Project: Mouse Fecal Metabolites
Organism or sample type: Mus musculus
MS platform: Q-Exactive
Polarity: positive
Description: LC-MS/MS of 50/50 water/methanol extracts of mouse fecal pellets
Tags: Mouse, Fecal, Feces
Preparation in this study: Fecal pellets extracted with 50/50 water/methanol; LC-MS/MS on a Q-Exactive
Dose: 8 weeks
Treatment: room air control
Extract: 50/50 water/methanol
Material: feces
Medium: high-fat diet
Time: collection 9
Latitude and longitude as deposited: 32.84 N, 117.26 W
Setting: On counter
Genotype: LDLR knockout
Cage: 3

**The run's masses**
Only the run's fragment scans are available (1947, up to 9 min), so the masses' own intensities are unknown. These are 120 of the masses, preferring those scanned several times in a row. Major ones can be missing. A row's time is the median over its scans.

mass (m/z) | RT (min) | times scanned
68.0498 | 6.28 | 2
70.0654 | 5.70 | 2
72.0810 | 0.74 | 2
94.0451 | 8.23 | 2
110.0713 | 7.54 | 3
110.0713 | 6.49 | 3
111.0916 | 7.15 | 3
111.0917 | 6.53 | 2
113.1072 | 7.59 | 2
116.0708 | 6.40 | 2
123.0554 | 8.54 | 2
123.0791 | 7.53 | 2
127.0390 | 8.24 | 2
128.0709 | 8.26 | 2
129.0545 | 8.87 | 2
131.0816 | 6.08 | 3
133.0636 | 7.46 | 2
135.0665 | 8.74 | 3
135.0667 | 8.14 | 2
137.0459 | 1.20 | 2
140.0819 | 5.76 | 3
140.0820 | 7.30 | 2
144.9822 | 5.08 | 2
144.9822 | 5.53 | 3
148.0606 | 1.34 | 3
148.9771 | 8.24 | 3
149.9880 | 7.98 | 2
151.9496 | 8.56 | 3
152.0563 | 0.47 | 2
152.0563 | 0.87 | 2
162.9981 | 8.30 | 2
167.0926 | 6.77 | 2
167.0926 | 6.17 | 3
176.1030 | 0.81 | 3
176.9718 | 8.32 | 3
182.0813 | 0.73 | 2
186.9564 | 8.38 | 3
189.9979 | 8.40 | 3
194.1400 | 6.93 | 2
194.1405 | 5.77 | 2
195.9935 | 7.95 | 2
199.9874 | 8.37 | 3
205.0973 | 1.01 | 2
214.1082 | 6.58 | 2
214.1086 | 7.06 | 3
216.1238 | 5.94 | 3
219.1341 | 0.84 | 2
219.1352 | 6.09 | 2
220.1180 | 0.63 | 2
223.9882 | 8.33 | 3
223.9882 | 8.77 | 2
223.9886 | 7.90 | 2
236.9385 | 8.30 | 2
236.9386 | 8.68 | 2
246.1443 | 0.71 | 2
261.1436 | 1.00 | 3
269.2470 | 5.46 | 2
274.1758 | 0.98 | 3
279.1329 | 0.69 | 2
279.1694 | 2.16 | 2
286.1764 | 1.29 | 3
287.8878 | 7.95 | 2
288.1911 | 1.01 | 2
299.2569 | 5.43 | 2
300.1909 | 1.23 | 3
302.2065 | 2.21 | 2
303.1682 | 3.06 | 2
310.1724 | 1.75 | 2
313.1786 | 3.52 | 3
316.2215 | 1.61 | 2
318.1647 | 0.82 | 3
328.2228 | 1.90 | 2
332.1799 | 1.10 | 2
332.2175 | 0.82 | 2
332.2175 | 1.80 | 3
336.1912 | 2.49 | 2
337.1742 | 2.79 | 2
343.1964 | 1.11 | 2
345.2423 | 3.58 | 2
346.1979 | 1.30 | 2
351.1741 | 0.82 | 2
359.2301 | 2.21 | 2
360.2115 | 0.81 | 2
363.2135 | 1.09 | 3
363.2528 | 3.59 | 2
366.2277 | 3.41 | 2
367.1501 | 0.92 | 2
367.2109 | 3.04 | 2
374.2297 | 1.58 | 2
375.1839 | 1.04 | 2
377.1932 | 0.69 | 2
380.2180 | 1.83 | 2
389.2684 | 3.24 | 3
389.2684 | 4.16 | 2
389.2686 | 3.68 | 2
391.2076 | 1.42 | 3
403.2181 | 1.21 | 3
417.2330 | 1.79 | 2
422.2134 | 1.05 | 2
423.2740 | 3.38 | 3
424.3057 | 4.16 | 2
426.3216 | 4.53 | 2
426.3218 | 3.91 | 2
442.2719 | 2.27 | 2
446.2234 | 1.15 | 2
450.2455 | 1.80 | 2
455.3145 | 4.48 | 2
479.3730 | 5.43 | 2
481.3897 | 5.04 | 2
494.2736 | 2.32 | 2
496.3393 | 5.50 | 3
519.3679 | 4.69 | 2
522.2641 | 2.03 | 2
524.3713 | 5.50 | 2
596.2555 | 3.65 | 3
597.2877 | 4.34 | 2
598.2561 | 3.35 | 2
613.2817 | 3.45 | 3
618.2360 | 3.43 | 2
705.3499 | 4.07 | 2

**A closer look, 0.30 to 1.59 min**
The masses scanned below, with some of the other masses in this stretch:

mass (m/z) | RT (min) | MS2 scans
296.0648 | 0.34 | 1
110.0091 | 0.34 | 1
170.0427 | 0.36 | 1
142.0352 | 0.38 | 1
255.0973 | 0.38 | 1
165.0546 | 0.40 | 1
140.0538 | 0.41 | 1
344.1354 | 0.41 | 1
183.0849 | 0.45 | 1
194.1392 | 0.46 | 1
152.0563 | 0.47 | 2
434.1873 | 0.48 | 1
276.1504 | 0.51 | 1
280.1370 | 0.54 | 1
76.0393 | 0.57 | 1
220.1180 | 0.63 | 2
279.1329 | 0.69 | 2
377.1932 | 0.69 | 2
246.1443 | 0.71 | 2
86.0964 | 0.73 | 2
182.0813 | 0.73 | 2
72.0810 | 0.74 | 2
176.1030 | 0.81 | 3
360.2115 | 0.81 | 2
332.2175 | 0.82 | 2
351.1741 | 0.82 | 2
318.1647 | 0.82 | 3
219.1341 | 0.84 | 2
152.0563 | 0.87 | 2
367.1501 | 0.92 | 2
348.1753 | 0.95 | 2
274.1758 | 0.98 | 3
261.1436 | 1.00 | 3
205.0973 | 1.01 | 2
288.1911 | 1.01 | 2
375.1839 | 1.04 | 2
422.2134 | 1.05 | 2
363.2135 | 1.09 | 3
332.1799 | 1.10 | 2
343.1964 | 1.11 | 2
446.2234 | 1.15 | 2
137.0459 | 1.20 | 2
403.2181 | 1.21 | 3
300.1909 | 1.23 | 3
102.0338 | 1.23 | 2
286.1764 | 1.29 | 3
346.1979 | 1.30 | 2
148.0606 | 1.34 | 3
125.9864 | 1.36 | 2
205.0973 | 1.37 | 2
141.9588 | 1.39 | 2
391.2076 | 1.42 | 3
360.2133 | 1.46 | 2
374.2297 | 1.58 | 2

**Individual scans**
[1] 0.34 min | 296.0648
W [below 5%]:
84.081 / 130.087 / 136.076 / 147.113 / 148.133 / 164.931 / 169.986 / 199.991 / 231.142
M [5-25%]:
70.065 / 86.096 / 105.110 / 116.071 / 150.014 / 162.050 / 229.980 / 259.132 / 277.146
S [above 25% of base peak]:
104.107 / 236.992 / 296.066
Likely Glycero-3-phosphocholine, C[N+](C)(C)CCOP(=O)([O-])OCC(O)CO (C8H20NO6P, [M+K]+). (p = 0.89). Likely class: Glycerophospholipids.
Peak assignments: 296.066 C8H20KNO6P+ precursor | 236.992 C5H11KO6P+ from *CCOP(=O)([O-])OCC(O)CO | 148.133 C7H18NO2+ | 116.071 C5H10NO2+ | 104.107 C5H14NO+ choline | 86.096 C5H12N+ | 84.081 C5H10N+ | 70.065 C4H8N+
Candidates for C8H20NO6P [M+K]+, with the chance of each: Glycero-3-phosphocholine, C[N+](C)(C)CCOP(=O)([O-])OCC(O)CO 0.89 | none of these 0.11

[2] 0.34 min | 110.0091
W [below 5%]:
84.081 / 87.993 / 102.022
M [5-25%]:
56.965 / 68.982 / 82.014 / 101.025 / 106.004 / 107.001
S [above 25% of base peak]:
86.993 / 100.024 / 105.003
Likely magnesium adduct ion: MgC3H4NO2+. (p = 0.96)

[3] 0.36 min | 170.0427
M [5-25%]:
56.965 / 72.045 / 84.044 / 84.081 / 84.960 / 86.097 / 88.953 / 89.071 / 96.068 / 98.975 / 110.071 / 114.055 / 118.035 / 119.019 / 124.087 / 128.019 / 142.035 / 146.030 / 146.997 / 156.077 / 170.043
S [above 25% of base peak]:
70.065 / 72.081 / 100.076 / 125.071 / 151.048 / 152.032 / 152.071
C5H9NNaO4+; most likely C5H9NO4 as [M+Na]+. No structure assigned. Much of the strong signal is not assigned to this ion.

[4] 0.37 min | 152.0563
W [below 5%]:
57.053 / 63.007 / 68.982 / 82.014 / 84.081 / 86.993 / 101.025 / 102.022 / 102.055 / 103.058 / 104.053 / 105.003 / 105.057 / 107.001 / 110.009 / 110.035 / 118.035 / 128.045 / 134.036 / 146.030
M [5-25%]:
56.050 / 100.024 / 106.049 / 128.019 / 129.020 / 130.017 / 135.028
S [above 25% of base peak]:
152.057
Ion formula C5H6N5O+; adduct and structure open.

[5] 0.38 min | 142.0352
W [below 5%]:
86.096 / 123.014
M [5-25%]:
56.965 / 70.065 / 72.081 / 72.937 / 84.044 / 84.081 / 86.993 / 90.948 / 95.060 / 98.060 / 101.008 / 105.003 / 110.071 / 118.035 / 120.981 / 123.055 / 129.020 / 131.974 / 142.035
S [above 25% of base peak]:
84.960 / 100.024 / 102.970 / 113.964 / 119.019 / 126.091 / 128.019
Neutral losses: C2H2O to 100.024.

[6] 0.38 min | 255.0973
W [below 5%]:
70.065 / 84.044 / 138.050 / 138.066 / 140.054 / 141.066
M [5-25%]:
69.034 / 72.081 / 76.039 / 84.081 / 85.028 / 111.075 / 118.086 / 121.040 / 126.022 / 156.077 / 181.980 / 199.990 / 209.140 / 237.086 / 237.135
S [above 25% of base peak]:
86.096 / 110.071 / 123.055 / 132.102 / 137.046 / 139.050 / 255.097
Ion formula C11H15N2O5+; adduct and structure open. (p = 0.97).
Peak assignments: 255.097 C11H15N2O5+ precursor | 237.086 C11H13N2O4+ | 141.066 C6H9N2O2+ | 139.050 C6H7N2O2+ | 137.046 C7H7NO2+• | 123.055 C6H7N2O+ | 121.040 C6H5N2O+ | 118.086 C5H12NO2+ | 86.096 C5H12N+ | 85.028 C4H5O2+ | 84.081 C5H10N+ | 84.044 C4H6NO+ | 76.039 C2H6NO2+ | 72.081 C4H10N+ | 70.065 C4H8N+ | 69.034 C4H5O+

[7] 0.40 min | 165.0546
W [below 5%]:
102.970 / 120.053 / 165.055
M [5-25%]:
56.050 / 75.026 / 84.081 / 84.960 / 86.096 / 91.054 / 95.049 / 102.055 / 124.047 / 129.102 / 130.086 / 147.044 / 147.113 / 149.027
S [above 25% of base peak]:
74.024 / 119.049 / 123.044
Neutral losses: H2O to 147.044, C2H2O to 123.044, CH2O2 to 119.049. Fragments with one fitting formula: 102.055 C4H8NO2+, 91.054 C7H7+, 86.096 C5H12N+, 56.050 C3H6N+.

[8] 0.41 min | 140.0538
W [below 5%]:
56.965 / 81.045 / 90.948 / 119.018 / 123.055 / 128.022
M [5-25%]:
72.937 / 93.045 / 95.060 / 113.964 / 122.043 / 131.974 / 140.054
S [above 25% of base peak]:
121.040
Likely Urocanic acid, O=C(O)C=Cc1cnc[nH]1 (C6H6N2O2, [M+H]+). (p = 0.74) Likely class: Azoles. The selected precursor is its M+1 isotope peak.

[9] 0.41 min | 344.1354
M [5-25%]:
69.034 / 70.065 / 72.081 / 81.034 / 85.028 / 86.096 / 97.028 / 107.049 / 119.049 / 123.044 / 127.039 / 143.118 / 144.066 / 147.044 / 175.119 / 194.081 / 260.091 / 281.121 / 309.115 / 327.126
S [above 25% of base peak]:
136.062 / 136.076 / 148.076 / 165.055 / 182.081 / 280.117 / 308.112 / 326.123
[M+H]+ of C15H21NO8; probably N-Fructosyl tyrosine, O=C(O)C(Cc1ccc(O)cc1)NCC1(O)OC(CO)C(O)C1O or a near isomer. (p = 0.88). Likely class: Carboxylic acids and derivatives.
Peak assignments: 326.123 C15H20NO7+ | 308.112 C15H18NO6+ | 280.117 C14H18NO5+ | 260.091 C14H14NO4+ | 194.081 C10H12NO3+ | 182.081 C9H12NO3+ | 165.055 C9H9O3+ | 148.076 C9H10NO+ | 147.044 C9H7O2+ | 144.066 C6H10NO3+ | 136.076 C8H10NO+ | 127.039 C6H7O3+ | 123.044 C7H7O2+ | 119.049 C8H7O+ | 107.049 C7H7O+ | 97.028 C5H5O2+ | 86.096 C5H12N+ | 85.028 C4H5O2+ | 81.034 C5H5O+ | 72.081 C4H10N+ | 70.065 C4H8N+ | 69.034 C4H5O+
Candidates for C15H21NO8 [M+H]+, with the chance of each: N-Fructosyl tyrosine, O=C(O)C(Cc1ccc(O)cc1)NCC1(O)OC(CO)C(O)C1O 0.27 | N-(1-deoxy-fructopyranos-1-yl)-tyrosine betaine, O=C(O)C(Cc1ccc(O)cc1)NCC1(O)OCC(O)C(O)C1O 0.15 | O=C(O)C(Cc1ccc(O)cc1)NCC(=O)C(O)C(O)C(O)CO 0.03 | none of these 0.55

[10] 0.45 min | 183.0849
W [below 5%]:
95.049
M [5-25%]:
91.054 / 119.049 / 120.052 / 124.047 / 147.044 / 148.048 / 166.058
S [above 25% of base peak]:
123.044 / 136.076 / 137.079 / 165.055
Likely Tyrosine, NC(Cc1ccc(O)cc1)C(=O)O (C9H11NO3, [M+H]+). (p = 0.86) Likely class: Carboxylic acids and derivatives. The selected precursor is its M+1 isotope peak.

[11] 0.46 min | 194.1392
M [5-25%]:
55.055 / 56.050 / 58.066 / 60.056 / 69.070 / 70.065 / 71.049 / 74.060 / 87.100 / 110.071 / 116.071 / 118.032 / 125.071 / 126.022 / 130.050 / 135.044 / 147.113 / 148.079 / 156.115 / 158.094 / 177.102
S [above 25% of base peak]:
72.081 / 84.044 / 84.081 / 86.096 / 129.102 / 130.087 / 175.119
Tentative formulas, best first: C8H20NO4+, score 0.40. Fragments with one fitting formula: 86.096 C5H12N+, 74.060 C3H8NO+, 72.081 C4H10N+, 58.066 C3H8N+.

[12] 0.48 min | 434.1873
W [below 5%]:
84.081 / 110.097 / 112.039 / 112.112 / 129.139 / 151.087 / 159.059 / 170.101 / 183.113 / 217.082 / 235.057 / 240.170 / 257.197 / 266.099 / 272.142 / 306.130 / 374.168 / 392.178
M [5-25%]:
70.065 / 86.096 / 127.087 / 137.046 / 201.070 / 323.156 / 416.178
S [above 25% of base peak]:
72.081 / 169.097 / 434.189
C17H32N5O4S2+; most likely C17H31N5O4S2 as [M+H]+. No structure assigned. (p = 0.84). Likely class: Carboxylic acids and derivatives.
Peak assignments: 434.189 C17H32N5O4S2+ precursor | 416.178 C17H30N5O3S2+ | 392.178 C15H30N5O3S2+ | 374.168 C15H28N5O2S2+ | 323.156 C12H27N4O2S2+ | 306.130 C12H24N3O2S2+ | 272.142 C12H22N3O2S+ | 266.099 C9H20N3O2S2+ | 257.197 C12H25N4O2+ | 240.170 C12H22N3O2+ | 217.082 C9H17N2S2+ | 183.113 C9H15N2O2+ | 169.097 C8H13N2O2+ | 159.059 C6H11N2OS+ | 151.087 C8H11N2O+ | 129.139 C7H17N2+ | 127.087 C6H11N2O+ | 112.112 C7H14N+ | 112.039 C5H6NO2+ | 110.097 C7H12N+ | 86.096 C5H12N+ | 84.081 C5H10N+ | 72.081 C4H10N+ | 70.065 C4H8N+

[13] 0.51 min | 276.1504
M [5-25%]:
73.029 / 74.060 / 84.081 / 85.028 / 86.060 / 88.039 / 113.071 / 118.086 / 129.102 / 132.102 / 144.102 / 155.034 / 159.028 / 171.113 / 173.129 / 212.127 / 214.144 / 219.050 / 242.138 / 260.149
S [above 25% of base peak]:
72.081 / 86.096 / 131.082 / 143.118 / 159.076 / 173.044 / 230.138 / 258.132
Fragments with one fitting formula: 113.071 C5H9N2O+, 86.096 C5H12N+, 84.081 C5H10N+, 74.060 C3H8NO+, 73.029 C3H5O2+, 72.081 C4H10N+.

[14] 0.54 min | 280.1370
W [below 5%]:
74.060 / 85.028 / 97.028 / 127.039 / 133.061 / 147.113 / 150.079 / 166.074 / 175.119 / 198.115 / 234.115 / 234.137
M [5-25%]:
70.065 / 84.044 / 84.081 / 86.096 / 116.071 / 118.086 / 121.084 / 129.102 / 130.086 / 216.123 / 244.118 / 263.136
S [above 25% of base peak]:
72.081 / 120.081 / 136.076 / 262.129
C14H19N2O4+; most likely C14H18N2O4 as [M+H]+. No structure assigned. (p = 0.87) Likely class: Carboxylic acids and derivatives. The selected precursor is its M+1 isotope peak.

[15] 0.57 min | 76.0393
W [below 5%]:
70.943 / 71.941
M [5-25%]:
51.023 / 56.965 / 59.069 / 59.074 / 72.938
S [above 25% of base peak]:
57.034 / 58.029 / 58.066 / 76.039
Ion formula C2H6NO2+; adduct and structure open. May be an in-source fragment.

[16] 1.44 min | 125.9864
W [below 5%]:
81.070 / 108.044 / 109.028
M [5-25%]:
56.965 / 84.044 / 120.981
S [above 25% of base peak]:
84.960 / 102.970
Likely calcium adduct ion: CaC3H4NO2+. (p = 0.65)

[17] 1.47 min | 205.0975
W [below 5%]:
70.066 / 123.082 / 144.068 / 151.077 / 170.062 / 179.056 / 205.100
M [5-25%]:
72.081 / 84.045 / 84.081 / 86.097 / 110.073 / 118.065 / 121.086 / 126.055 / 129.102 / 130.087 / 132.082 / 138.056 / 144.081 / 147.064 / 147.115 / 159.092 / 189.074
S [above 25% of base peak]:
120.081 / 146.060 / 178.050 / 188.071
Likely Tryptophan, NC(Cc1c[nH]c2ccccc12)C(=O)O (C11H12N2O2, [M+H]+). (p = 0.86). Likely class: Indoles and derivatives.
Peak assignments: 188.071 C11H10NO2+ | 159.092 C10H11N2+ tryptophan immonium | 146.060 C9H8NO+ | 144.081 C10H10N+ | 138.056 C7H8NO2+ | 126.055 C6H8NO2+ | 120.081 C8H10N+ | 118.065 C8H8N+ from *c1c[nH]c2ccccc12 | 84.081 C5H10N+ | 84.045 C4H6NO+ | 70.066 C4H8N+
Candidates for C11H12N2O2 [M+H]+, with the chance of each: Tryptophan, NC(Cc1c[nH]c2ccccc12)C(=O)O 0.86 | none of these 0.14

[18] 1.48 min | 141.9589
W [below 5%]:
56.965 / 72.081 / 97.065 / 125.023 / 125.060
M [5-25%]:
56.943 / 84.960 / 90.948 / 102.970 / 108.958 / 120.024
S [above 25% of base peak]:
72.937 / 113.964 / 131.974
Likely inorganic or metal-containing ion. (p = 0.80)

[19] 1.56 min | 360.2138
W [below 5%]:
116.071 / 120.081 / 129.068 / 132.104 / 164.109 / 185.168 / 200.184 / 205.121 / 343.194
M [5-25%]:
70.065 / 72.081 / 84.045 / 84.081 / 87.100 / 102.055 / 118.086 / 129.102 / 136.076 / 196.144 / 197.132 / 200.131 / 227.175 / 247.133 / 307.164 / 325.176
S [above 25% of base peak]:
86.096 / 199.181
Tentatively Leu-Leu-Asp, CC(C)CC(N)C(=O)NC(CC(C)C)C(=O)NC(CC(=O)O)C(=O)O or a related isomer (C16H29N3O6, [M+H]+). (p = 0.51).
Peak assignments: 325.176 C16H25N2O5+ | 307.164 C16H23N2O4+ | 247.133 C15H19O3+ | 227.175 C12H23N2O2+ | 200.131 C13H16N2+• | 199.181 C11H23N2O+ | 197.132 C15H17+ | 196.144 C10H18N3O+ | 136.076 C8H10NO+ | 129.102 C6H13N2O+ | 118.086 C5H12NO2+ | 116.071 C5H10NO2+ | 102.055 C4H8NO2+ | 86.096 C5H12N+ | 84.081 C5H10N+ | 84.045 C4H6NO+ | 72.081 C4H10N+ | 70.065 C4H8N+
Candidates for C16H29N3O6 [M+H]+, with the chance of each: Leu-Leu-Asp, CC(C)CC(N)C(=O)NC(CC(C)C)C(=O)NC(CC(=O)O)C(=O)O 0.30 | Leu-Ile-Asp, CCC(C)C(NC(=O)C(N)CC(C)C)C(=O)NC(CC(=O)O)C(=O)O 0.07 | Ile-Leu-Asp, CCC(C)C(N)C(=O)NC(CC(C)C)C(=O)NC(CC(=O)O)C(=O)O 0.05 | Ile-Ile-Asp, CCC(C)C(N)C(=O)NC(C(=O)NC(CC(=O)O)C(=O)O)C(C)CC 0.05 | none of these 0.53

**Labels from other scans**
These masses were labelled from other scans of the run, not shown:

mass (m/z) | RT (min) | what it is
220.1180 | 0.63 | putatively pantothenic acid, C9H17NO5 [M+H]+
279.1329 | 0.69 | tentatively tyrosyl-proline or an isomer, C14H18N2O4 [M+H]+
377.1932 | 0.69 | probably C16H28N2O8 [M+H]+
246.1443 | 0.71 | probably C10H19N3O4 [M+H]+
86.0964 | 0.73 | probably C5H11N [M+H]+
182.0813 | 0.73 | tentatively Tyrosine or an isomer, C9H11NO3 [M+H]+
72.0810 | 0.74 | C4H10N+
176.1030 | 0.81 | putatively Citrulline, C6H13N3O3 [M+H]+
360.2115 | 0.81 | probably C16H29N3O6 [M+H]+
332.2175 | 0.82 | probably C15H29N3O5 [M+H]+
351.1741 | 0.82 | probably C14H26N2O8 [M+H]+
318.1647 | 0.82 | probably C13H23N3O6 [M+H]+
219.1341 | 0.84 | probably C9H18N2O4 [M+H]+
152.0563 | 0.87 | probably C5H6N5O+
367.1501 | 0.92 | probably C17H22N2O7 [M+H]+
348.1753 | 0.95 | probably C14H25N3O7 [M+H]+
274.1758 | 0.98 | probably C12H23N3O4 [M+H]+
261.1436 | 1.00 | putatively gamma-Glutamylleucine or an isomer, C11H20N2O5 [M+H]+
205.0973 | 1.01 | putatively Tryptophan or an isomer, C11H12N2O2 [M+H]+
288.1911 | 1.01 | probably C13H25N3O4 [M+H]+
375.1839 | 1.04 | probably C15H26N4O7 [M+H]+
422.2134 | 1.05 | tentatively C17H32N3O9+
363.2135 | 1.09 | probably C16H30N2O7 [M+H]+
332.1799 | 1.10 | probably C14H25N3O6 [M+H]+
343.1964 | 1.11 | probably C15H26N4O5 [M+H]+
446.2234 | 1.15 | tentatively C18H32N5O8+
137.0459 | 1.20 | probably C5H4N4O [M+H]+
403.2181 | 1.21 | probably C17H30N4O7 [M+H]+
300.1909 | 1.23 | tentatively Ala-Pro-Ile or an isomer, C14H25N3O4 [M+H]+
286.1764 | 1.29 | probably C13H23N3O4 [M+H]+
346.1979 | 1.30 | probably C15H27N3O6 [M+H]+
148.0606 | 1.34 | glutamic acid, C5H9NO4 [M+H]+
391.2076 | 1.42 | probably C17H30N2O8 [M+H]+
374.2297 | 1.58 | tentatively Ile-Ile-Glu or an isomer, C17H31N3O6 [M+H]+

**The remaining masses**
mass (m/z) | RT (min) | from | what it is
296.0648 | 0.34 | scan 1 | likely Glycero-3-phosphocholine, C8H20NO6P [M+K]+
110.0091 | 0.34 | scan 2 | probably a magnesium adduct ion
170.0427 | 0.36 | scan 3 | probably C5H9NO4 [M+Na]+ (the spectrum may be mixed)
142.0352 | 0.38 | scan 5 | not assigned
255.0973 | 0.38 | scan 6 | C11H15N2O5+
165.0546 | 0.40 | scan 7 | not assigned
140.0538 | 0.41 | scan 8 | perhaps an isotope peak of C6H7N2O2+
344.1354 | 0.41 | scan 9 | likely N-Fructosyl tyrosine or an isomer, C15H21NO8 [M+H]+
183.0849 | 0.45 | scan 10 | perhaps an isotope peak of C9H12NO3+
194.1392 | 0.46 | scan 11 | not assigned
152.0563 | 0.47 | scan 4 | probably C5H6N5O+
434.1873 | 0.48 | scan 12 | probably C17H31N5O4S2 [M+H]+
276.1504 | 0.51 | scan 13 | not assigned
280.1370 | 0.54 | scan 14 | perhaps an isotope peak of C14H19N2O4+
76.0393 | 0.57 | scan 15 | probably C2H6NO2+
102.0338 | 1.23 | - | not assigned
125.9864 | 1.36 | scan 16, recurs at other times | probably a calcium adduct ion (perhaps background, or a peak's tail)
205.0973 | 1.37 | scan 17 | likely Tryptophan, C11H12N2O2 [M+H]+
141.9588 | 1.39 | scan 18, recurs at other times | probably an inorganic or metal-containing ion (perhaps background, or a peak's tail)
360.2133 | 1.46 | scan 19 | tentatively Leu-Leu-Asp or an isomer, C16H29N3O6 [M+H]+